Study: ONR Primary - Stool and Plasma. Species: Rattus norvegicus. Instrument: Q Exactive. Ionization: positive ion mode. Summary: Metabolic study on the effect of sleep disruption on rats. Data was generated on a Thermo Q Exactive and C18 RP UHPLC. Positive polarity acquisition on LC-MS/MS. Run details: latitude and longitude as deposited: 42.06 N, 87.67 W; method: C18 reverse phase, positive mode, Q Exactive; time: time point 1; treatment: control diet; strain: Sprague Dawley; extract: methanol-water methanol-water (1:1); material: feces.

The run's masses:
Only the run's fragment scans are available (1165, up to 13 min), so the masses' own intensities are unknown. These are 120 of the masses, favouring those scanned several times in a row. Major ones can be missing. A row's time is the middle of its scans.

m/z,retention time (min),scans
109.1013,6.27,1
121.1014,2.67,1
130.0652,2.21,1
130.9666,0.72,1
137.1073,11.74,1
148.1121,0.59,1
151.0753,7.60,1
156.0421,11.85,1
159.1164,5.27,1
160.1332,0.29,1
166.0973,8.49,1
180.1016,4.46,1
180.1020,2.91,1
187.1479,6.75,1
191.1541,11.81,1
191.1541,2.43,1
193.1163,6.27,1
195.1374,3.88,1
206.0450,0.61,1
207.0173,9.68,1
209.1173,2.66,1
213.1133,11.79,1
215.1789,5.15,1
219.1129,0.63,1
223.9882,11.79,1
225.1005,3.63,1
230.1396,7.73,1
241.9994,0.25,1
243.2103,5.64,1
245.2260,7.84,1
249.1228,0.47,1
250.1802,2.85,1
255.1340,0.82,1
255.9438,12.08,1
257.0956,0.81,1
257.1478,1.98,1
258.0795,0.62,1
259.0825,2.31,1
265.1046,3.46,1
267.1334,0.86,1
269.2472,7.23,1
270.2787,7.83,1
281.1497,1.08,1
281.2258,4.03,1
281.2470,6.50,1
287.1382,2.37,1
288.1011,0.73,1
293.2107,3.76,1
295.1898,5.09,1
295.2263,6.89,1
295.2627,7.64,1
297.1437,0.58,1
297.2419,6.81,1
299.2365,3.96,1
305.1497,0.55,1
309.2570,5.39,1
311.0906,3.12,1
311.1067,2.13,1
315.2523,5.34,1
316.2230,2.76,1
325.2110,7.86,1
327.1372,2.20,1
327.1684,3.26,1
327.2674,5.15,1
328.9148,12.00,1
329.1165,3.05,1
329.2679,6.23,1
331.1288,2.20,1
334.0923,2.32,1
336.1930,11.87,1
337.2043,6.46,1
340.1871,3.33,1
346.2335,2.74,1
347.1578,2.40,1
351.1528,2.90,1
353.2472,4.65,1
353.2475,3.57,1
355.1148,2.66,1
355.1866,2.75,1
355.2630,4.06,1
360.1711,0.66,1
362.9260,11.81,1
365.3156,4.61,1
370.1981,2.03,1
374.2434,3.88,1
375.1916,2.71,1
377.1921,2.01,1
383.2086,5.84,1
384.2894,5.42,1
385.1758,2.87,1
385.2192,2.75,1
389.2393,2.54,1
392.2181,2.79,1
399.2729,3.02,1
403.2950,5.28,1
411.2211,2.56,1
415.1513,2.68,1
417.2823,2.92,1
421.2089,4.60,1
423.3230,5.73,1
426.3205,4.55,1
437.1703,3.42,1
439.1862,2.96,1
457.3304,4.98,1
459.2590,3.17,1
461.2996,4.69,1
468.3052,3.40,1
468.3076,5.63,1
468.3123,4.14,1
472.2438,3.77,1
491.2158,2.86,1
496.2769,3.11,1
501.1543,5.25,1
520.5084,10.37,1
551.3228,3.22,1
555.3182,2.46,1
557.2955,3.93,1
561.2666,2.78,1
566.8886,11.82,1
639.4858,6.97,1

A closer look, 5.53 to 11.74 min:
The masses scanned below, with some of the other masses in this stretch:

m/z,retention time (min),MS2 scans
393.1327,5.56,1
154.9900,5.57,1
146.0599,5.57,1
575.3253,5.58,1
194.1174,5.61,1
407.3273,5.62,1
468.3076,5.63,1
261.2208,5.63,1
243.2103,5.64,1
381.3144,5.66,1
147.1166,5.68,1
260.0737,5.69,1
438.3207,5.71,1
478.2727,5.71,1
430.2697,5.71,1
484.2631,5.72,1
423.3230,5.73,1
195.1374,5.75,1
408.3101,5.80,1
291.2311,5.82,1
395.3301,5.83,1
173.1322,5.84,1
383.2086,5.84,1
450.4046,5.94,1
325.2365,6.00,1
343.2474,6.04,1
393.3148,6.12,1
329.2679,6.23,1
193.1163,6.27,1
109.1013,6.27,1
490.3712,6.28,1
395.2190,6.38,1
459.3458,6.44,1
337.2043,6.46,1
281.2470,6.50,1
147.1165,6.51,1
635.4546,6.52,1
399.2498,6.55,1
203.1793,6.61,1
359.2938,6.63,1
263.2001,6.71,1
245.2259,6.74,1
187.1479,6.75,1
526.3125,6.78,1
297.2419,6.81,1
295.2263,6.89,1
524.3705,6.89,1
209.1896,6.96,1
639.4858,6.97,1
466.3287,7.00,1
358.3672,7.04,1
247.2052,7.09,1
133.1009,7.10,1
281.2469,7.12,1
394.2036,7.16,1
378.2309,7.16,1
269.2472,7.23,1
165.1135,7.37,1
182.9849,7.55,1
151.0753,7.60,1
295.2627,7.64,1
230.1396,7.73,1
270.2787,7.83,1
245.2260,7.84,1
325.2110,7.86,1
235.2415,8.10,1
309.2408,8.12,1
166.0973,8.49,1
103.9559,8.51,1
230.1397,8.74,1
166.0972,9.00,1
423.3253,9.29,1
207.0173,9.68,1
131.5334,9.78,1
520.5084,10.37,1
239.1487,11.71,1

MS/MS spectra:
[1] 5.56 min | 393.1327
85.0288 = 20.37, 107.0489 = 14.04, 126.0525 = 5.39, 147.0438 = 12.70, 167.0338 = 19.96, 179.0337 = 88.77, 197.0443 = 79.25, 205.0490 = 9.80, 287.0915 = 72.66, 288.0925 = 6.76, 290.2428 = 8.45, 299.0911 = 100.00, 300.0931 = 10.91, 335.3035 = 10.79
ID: C23H21O6+; most likely C23H20O6 as [M+H]+. No structure assigned. Class: Diarylheptanoids.
Fragment ions:
  85.0288: C4H5O2+
  107.0489: C7H7O+
  147.0438: C9H7O2+
  167.0338: C8H7O4+
  179.0337: C9H7O4+
  197.0443: C9H9O5+
  205.0490: C11H9O4+
  287.0915: C16H15O5+
  299.0911: C17H15O5+ (C6H6O lost)
Possible structures for C23H20O6 [M+H]+ (probability):
  COc1cc(O)c(Cc2ccccc2O)c(O)c1C(=O)C=Cc1ccc(O)cc1: 0.17
  methylphelligrin A, COc1cc2c(c(O)c1Cc1ccccc1O)C(=O)CC(c1ccc(O)cc1)O2: 0.14
  Methylphelligrin B, COc1cc(O)c2c(c1Cc1ccccc1O)OC(c1ccc(O)cc1)CC2=O: 0.11
  COc1cc(O)c(Cc2ccccc2O)c2c1C(=O)CC(c1ccc(O)cc1)O2 (in silico): 0.10
  something else: 0.48

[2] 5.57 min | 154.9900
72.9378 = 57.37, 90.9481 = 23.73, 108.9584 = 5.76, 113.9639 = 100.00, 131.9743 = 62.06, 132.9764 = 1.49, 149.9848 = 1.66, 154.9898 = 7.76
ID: Reads as inorganic or metal-containing ion.

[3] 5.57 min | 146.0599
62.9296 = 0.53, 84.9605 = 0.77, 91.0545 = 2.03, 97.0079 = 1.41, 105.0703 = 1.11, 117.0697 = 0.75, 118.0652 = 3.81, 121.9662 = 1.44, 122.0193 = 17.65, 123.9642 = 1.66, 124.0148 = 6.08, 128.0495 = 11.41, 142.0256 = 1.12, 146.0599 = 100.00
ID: Ion formula C9H8NO+; adduct and structure open.

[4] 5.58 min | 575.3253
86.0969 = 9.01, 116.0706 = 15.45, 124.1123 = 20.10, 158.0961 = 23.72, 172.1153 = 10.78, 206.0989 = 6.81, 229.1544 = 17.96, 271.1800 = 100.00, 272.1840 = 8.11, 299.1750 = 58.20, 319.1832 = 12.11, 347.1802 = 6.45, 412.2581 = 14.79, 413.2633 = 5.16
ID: Fragments with one fitting formula: 158.0961 C11H12N+, 124.1123 C8H14N+, 116.0706 C5H10NO2+, 86.0969 C5H12N+.

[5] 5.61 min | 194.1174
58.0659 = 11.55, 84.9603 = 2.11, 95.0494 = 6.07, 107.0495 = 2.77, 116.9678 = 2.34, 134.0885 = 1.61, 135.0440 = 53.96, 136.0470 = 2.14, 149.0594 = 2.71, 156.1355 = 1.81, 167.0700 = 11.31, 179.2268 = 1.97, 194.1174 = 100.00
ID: [M]+ of C11H16NO2; best candidate, uncertain: (4-carboxyphenyl)methyl-trimethylazanium, C[N+](C)(C)Cc1ccc(C(=O)O)cc1.
Fragment ions:
  58.0659: C3H8N+
  95.0494: C6H7O+ (C5H9NO lost)
  107.0495: C7H7O+ (C4H9NO lost)
  135.0440: C8H7O2+ (C3H9N lost)
  149.0594: C9H9O2+ (C2H7N lost)
  194.1174: C11H16NO2+ (precursor)
Possible structures for C11H16NO2 [M]+ (probability):
  (4-carboxyphenyl)methyl-trimethylazanium, C[N+](C)(C)Cc1ccc(C(=O)O)cc1: 0.55
  (3-carboxyphenyl)methyl-trimethylazanium, C[N+](C)(C)Cc1cccc(C(=O)O)c1: 0.06
  something else: 0.39

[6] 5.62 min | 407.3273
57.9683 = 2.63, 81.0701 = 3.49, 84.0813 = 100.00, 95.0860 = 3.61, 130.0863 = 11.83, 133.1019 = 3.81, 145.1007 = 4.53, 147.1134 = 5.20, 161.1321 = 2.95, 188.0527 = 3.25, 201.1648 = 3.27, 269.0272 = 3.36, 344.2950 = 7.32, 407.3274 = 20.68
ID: C24H43N2O3+; most likely C24H42N2O3 as [M+H]+. No structure assigned.
Fragment ions:
  84.0813: C5H10N+
  130.0863: C6H12NO2+
  145.1007: C11H13+
  147.1134: C6H15N2O2+
  344.2950: C23H38NO+ (CH5NO2 lost)
  407.3274: C24H43N2O3+ (precursor)

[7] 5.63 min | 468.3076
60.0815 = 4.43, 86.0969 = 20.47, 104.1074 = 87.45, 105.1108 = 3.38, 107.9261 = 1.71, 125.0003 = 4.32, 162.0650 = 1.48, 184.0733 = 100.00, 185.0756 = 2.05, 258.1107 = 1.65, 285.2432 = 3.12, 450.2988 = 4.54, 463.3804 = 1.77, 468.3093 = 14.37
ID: Lipid: LPC 14:0 (C22H46NO7P, [M+H]+). Branching and the place of the chain on the backbone are not determined.
Fragment ions:
  60.0815: C3H10N+
  86.0969: C5H12N+
  104.1074: C5H14NO+
  125.0003: C2H6O4P+
  184.0733: C5H15NO4P+
  450.2988: C22H45NO6P+ (H2O lost)
  468.3093: C22H47NO7P+ (precursor)

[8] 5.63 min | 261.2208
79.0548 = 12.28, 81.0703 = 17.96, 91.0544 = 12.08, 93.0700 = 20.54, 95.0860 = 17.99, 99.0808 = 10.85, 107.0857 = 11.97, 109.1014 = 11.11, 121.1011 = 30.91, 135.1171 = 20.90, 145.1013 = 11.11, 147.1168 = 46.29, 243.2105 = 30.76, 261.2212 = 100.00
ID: Ion formula C18H29O+; adduct and structure open.
Fragment ions:
  79.0548: C6H7+
  81.0703: C6H9+
  91.0544: C7H7+
  93.0700: C7H9+
  95.0860: C7H11+
  99.0808: C6H11O+
  107.0857: C8H11+
  109.1014: C8H13+
  121.1011: C9H13+
  135.1171: C10H15+
  145.1013: C11H13+
  147.1168: C11H15+
  243.2105: C18H27+ (H2O lost)
  261.2212: C18H29O+ (precursor)

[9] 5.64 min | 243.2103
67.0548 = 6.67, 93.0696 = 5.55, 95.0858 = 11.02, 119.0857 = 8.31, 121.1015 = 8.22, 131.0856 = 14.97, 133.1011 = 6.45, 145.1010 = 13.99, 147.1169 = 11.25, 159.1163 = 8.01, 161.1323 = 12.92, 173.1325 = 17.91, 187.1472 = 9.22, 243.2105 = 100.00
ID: Ion formula C18H27+; adduct and structure open.
Fragment ions:
  67.0548: C5H7+
  93.0696: C7H9+
  95.0858: C7H11+
  119.0857: C9H11+
  121.1015: C9H13+
  131.0856: C10H11+
  133.1011: C10H13+
  145.1010: C11H13+ (C7H14 lost)
  147.1169: C11H15+ (C7H12 lost)
  159.1163: C12H15+ (C6H12 lost)
  161.1323: C12H17+ (C6H10 lost)
  173.1325: C13H17+ (C5H10 lost)
  243.2105: C18H27+ (precursor)

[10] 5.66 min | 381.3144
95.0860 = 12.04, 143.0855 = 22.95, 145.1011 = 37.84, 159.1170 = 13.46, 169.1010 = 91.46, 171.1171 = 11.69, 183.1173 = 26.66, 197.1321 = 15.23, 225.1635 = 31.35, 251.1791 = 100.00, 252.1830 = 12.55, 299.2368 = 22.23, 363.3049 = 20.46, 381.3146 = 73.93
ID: Ion formula C27H41O+; adduct and structure open.
Fragment ions:
  95.0860: C7H11+
  143.0855: C11H11+
  145.1011: C11H13+
  159.1170: C12H15+
  169.1010: C13H13+
  171.1171: C13H15+
  183.1173: C14H15+
  197.1321: C15H17+
  225.1635: C17H21+
  251.1791: C19H23+
  299.2368: C21H31O+ (C6H10 lost)
  363.3049: C27H39+ (H2O lost)
  381.3146: C27H41O+ (precursor)

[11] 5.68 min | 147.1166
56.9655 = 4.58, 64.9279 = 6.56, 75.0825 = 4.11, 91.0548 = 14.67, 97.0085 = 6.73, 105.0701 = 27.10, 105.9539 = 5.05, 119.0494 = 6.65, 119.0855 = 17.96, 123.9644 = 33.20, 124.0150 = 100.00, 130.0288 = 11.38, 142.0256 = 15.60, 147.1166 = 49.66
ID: Tentative composition C11H15+. Some main peaks are unassigned, so the spectrum may be mixed.

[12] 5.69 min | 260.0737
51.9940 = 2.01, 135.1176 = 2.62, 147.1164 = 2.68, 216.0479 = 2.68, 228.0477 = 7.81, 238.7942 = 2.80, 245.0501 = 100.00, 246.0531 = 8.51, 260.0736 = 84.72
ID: Tentative composition C14H14NO2S+.
Fragment ions:
  228.0477: C13H10NOS+ (CH4O lost)
  245.0501: C13H11NO2S+•
  260.0736: C14H14NO2S+ (precursor)

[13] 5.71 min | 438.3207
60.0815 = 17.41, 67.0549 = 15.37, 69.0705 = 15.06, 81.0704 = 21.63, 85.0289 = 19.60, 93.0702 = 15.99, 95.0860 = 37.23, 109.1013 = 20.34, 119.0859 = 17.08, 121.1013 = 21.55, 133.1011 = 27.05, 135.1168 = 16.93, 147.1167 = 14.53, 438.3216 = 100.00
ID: acylcarnitine; CAR 18:3;O; C25H43NO5; [M+H]+.
Fragment ions:
  60.0815: C3H10N+
  67.0549: C5H7+
  69.0705: C5H9+
  81.0704: C6H9+
  85.0289: C4H5O2+
  93.0702: C7H9+
  95.0860: C7H11+
  109.1013: C8H13+
  119.0859: C9H11+
  121.1013: C9H13+
  133.1011: C10H13+
  135.1168: C10H15+
  147.1167: C11H15+
  438.3216: C25H44NO5+ (precursor)

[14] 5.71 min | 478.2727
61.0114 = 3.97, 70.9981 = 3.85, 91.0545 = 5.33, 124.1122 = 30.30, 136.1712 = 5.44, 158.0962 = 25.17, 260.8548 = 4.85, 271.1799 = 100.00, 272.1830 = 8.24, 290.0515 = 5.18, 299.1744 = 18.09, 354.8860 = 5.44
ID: Fragments with one fitting formula: 158.0962 C11H12N+, 124.1122 C8H14N+, 91.0545 C7H7+.

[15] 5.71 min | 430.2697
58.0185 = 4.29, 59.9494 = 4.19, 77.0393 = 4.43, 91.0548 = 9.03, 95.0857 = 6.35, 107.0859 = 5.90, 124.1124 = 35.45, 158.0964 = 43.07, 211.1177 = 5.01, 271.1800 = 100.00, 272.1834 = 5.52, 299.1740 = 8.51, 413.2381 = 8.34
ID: Candidate ion formulas, none certain: C24H36N3O4+, score 0.69. If right, neutral C24H35N3O4, [M+H]+. Under C24H36N3O4+: fragment formulas: 271.1800 C17H23N2O+, 158.0964 C11H12N+, 124.1124 C8H14N+, 107.0859 C8H11+, 95.0857 C7H11+, 91.0548 C7H7+, 77.0393 C6H5+.

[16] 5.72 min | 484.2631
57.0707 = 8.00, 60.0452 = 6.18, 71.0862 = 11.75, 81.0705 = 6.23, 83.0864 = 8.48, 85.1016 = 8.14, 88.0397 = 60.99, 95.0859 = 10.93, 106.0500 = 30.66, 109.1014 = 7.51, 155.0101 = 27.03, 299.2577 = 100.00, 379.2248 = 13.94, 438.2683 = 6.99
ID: Fragments with one fitting formula: 109.1014 C8H13+, 106.0500 C3H8NO3+, 95.0859 C7H11+, 88.0397 C3H6NO2+, 85.1016 C6H13+, 81.0705 C6H9+.

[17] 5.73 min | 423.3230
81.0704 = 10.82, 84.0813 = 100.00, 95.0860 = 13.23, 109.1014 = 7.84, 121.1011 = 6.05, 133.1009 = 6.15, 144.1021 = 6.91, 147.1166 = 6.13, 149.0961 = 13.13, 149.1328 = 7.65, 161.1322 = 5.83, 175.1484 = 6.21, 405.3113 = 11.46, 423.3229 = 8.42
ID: Level 4: C24H43N2O4+.
Fragment ions:
  81.0704: C6H9+
  84.0813: C5H10N+
  95.0860: C7H11+
  109.1014: C8H13+
  121.1011: C9H13+
  133.1009: C10H13+
  144.1021: C7H14NO2+
  147.1166: C11H15+
  149.0961: C10H13O+
  149.1328: C11H17+
  161.1322: C12H17+
  175.1484: C13H19+
  405.3113: C24H41N2O3+ (H2O lost)
  423.3229: C24H43N2O4+ (precursor)

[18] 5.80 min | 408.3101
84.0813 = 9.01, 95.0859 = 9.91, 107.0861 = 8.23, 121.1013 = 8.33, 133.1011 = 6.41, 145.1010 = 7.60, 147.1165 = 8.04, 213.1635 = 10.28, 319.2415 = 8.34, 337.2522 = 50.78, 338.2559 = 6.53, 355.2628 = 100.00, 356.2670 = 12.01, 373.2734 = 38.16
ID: [M+NH4]+ of C24H38O4; a weak lead is 7alpha-hydroxy-3-oxo-5beta-cholan-24-oate, CC(CCC(=O)O)C1CCC2C3C(O)CC4CC(=O)CCC4(C)C3CCC12C or something close to it.
Fragment ions:
  95.0859: C7H11+
  107.0861: C8H11+
  121.1013: C9H13+
  133.1011: C10H13+
  145.1010: C11H13+
  147.1165: C11H15+
  213.1635: C16H21+
  319.2415: C24H31+
  337.2522: C24H33O+
  355.2628: C24H35O2+ (2 H2O + NH3 lost)
  373.2734: C24H37O3+ (H2O + NH3 lost)

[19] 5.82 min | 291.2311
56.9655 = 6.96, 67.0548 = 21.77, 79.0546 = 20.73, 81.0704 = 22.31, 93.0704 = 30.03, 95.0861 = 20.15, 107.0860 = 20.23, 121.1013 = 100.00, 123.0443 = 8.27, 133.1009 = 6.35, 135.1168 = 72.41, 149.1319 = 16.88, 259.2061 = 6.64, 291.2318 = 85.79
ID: Ion formula C19H31O2+; adduct and structure open.
Fragment ions:
  67.0548: C5H7+
  79.0546: C6H7+
  81.0704: C6H9+
  93.0704: C7H9+
  95.0861: C7H11+
  107.0860: C8H11+
  121.1013: C9H13+
  123.0443: C7H7O2+
  133.1009: C10H13+
  135.1168: C10H15+
  149.1319: C11H17+
  259.2061: C18H27O+ (CH4O lost)
  291.2318: C19H31O2+ (precursor)

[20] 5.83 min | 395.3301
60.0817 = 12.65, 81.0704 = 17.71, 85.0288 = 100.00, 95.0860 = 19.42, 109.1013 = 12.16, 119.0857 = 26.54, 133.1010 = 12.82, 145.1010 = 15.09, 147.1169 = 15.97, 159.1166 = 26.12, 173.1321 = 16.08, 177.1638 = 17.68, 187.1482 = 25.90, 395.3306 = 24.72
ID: Ion formula C28H43O+; adduct and structure open.
Fragment ions:
  81.0704: C6H9+
  95.0860: C7H11+
  109.1013: C8H13+
  119.0857: C9H11+
  133.1010: C10H13+
  145.1010: C11H13+
  147.1169: C11H15+
  159.1166: C12H15+
  173.1321: C13H17+
  177.1638: C13H21+
  187.1482: C14H19+
  395.3306: C28H43O+ (precursor)

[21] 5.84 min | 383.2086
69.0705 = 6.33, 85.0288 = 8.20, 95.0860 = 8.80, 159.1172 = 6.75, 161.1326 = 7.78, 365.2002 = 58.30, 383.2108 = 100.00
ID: Mass differences fit H2O to 365.2002. Candidate ion formulas, none certain: C17H35O7S+, score 0.81; C24H28N2NaO+, score 0.11. If right, neutral C17H34O7S, [M+H]+. Under C17H35O7S+: assigned ions: 365.2002 C17H33O6S+, 161.1326 C12H17+, 159.1172 C12H15+, 95.0860 C7H11+, 85.0288 C4H5O2+, 69.0705 C5H9+.

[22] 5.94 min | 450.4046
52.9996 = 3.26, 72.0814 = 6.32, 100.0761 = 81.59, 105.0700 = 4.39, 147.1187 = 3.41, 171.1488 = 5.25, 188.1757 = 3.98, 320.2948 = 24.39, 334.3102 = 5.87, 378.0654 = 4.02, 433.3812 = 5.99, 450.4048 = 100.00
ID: C27H52N3O2+; most likely C27H51N3O2 as [M+H]+. No structure assigned.
Fragment ions:
  72.0814: C4H10N+
  100.0761: C5H10NO+
  105.0700: C8H9+
  171.1488: C9H19N2O+
  188.1757: C9H22N3O+
  320.2948: C21H38NO+
  334.3102: C22H40NO+
  450.4048: C27H52N3O2+ (precursor)
Possible structures for C27H51N3O2 [M+H]+ (probability):
  CCCCCC=CCC=CCCCCCCCC(=O)NCCCCNCCCNC(C)=O (in silico): 0.14
  something else: 0.86

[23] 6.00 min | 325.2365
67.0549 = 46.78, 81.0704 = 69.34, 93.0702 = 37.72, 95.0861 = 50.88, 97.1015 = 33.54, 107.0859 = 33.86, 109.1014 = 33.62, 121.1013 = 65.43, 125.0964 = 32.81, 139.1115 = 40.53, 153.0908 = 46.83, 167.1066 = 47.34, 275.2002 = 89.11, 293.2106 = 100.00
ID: Ion formula C19H33O4+; adduct and structure open.
Fragment ions:
  67.0549: C5H7+
  81.0704: C6H9+
  93.0702: C7H9+
  95.0861: C7H11+
  97.1015: C7H13+
  107.0859: C8H11+
  109.1014: C8H13+
  121.1013: C9H13+
  125.0964: C8H13O+
  139.1115: C9H15O+
  153.0908: C9H13O2+
  167.1066: C10H15O2+
  275.2002: C18H27O2+
  293.2106: C18H29O3+ (CH4O lost)

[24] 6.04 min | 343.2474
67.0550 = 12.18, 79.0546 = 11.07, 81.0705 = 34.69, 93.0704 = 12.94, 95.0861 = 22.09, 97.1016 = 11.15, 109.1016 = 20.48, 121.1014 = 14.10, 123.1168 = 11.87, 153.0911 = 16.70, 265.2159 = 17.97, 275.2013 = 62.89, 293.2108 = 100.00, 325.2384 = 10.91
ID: C19H35O5+; most likely C19H34O5 as [M+H]+. No structure assigned.
Fragment ions:
  67.0550: C5H7+
  79.0546: C6H7+
  81.0705: C6H9+
  93.0704: C7H9+
  95.0861: C7H11+
  97.1016: C7H13+
  109.1016: C8H13+
  121.1014: C9H13+
  123.1168: C9H15+
  153.0911: C9H13O2+
  265.2159: C17H29O2+ (C2H6O3 lost)
  275.2013: C18H27O2+
  293.2108: C18H29O3+
  325.2384: C19H33O4+ (H2O lost)
Possible structures for C19H34O5 [M+H]+ (probability):
  13-Hydroxy-9-methoxy-10-oxo-11-octadecenoic acid, CCCCCC(O)C=CC(=O)C(CCCCCCCC(=O)O)OC: 0.09
  something else: 0.91

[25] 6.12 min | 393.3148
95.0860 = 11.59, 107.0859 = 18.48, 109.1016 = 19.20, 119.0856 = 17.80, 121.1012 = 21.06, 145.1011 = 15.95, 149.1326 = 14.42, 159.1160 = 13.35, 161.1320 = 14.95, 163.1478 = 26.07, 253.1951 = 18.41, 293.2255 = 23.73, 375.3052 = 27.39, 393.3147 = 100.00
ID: Ion formula C28H41O+; adduct and structure open.
Fragment ions:
  95.0860: C7H11+
  107.0859: C8H11+
  109.1016: C8H13+
  119.0856: C9H11+
  121.1012: C9H13+
  145.1011: C11H13+
  149.1326: C11H17+
  161.1320: C12H17+
  163.1478: C12H19+
  253.1951: C19H25+
  375.3052: C28H39+ (H2O lost)
  393.3147: C28H41O+ (precursor)

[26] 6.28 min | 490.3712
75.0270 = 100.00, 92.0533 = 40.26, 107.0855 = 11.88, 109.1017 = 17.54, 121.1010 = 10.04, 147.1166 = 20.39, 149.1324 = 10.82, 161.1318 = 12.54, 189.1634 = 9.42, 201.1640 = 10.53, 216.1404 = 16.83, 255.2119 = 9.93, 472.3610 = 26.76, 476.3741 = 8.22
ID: Mass differences fit H2O to 472.3610. Fragments with one fitting formula: 149.1324 C11H17+, 147.1166 C11H15+, 121.1010 C9H13+, 109.1017 C8H13+, 107.0855 C8H11+. Candidate ion formulas, none certain: C30H52NO2S+, score 0.20.

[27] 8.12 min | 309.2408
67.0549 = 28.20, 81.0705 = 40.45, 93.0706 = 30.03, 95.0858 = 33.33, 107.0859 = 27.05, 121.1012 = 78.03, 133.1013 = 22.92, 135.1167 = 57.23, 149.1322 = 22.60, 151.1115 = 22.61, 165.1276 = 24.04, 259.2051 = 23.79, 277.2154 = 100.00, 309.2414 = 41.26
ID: Ion formula C19H33O3+; adduct and structure open.
Fragment ions:
  67.0549: C5H7+
  81.0705: C6H9+
  93.0706: C7H9+
  95.0858: C7H11+
  107.0859: C8H11+
  121.1012: C9H13+
  133.1013: C10H13+
  135.1167: C10H15+
  149.1322: C11H17+
  151.1115: C10H15O+
  165.1276: C11H17O+
  259.2051: C18H27O+
  309.2414: C19H33O3+ (precursor)

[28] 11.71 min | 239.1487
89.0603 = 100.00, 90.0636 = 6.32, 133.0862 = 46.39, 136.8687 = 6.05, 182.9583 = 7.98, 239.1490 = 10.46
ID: [M+H]+ of C10H22O6; best candidate, uncertain: pentaethylene glycol, OCCOCCOCCOCCOCCO.
Fragment ions:
  89.0603: C4H9O2+
  133.0862: C6H13O3+
  239.1490: C10H23O6+ (precursor)
Possible structures for C10H22O6 [M+H]+ (probability):
  pentaethylene glycol, OCCOCCOCCOCCOCCO: 0.67
  something else: 0.33

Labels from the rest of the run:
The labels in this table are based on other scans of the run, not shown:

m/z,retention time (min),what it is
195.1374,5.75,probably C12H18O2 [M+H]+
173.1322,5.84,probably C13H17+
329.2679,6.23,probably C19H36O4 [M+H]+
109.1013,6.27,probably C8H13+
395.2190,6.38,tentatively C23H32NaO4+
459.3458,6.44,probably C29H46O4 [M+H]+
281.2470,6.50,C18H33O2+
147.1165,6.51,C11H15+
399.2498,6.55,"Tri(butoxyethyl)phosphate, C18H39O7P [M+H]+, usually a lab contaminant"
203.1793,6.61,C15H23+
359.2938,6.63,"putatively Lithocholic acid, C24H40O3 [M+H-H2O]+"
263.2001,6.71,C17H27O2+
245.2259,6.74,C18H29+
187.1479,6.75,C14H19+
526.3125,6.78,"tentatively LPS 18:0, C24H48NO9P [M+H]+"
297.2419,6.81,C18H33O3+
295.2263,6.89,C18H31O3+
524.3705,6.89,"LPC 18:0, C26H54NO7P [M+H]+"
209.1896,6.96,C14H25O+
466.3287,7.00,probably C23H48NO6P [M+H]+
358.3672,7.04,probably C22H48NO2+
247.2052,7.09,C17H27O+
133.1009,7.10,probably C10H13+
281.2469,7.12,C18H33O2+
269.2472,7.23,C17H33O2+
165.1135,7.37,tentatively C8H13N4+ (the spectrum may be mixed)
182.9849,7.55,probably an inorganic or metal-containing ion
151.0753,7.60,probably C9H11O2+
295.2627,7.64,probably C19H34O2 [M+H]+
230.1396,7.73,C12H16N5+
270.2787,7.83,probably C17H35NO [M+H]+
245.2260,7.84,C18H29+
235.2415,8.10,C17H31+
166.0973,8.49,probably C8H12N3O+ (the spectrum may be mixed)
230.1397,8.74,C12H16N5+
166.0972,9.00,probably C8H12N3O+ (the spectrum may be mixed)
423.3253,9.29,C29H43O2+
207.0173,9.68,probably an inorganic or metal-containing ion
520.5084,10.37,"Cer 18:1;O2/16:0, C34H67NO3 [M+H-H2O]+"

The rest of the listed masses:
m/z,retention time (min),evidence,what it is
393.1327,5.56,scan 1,probably C23H20O6 [M+H]+
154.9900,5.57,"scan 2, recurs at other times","probably an inorganic or metal-containing ion (perhaps background, or a peak's tail)"
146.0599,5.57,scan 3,probably C9H8NO+
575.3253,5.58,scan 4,unknown
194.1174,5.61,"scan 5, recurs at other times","tentatively (4-carboxyphenyl)methyl-trimethylazanium, C11H16NO2 [M]+, usually a lab contaminant (perhaps background, or a peak's tail)"
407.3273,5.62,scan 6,probably C24H42N2O3 [M+H]+
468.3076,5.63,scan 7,"LPC 14:0, C22H46NO7P [M+H]+"
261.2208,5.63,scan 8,C18H29O+
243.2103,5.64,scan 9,C18H27+
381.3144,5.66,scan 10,C27H41O+
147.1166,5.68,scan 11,tentatively C11H15+ (the spectrum may be mixed)
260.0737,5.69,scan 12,tentatively C14H14NO2S+
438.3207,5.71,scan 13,"CAR 18:3;O, C25H43NO5 [M+H]+"
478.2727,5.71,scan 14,unknown
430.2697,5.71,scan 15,unknown
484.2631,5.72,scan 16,unknown
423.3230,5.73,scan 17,C24H43N2O4+
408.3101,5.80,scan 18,"tentatively 7alpha-hydroxy-3-oxo-5beta-cholan-24-oate or an isomer, C24H38O4 [M+NH4]+"
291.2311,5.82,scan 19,C19H31O2+
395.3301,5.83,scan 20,C28H43O+
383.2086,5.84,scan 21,unknown
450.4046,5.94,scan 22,probably C27H51N3O2 [M+H]+
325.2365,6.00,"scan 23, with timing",probably [M+H-H2O]+ of the molecule that gives 343.2474 (C19H34O5)
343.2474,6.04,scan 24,probably C19H34O5 [M+H]+
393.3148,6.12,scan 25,C28H41O+
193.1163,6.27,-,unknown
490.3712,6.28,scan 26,unknown
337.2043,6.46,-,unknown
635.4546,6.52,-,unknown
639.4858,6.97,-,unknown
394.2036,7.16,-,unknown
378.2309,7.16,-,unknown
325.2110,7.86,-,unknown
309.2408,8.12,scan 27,C19H33O3+
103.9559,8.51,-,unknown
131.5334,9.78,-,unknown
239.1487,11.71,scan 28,"tentatively pentaethylene glycol, C10H22O6 [M+H]+, usually a lab contaminant"

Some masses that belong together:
- At 6.04 min, 2 masses probably come from one molecule, C19H34O5: 343.2474 [M+H]+ and 325.2365 [M+H-H2O]+.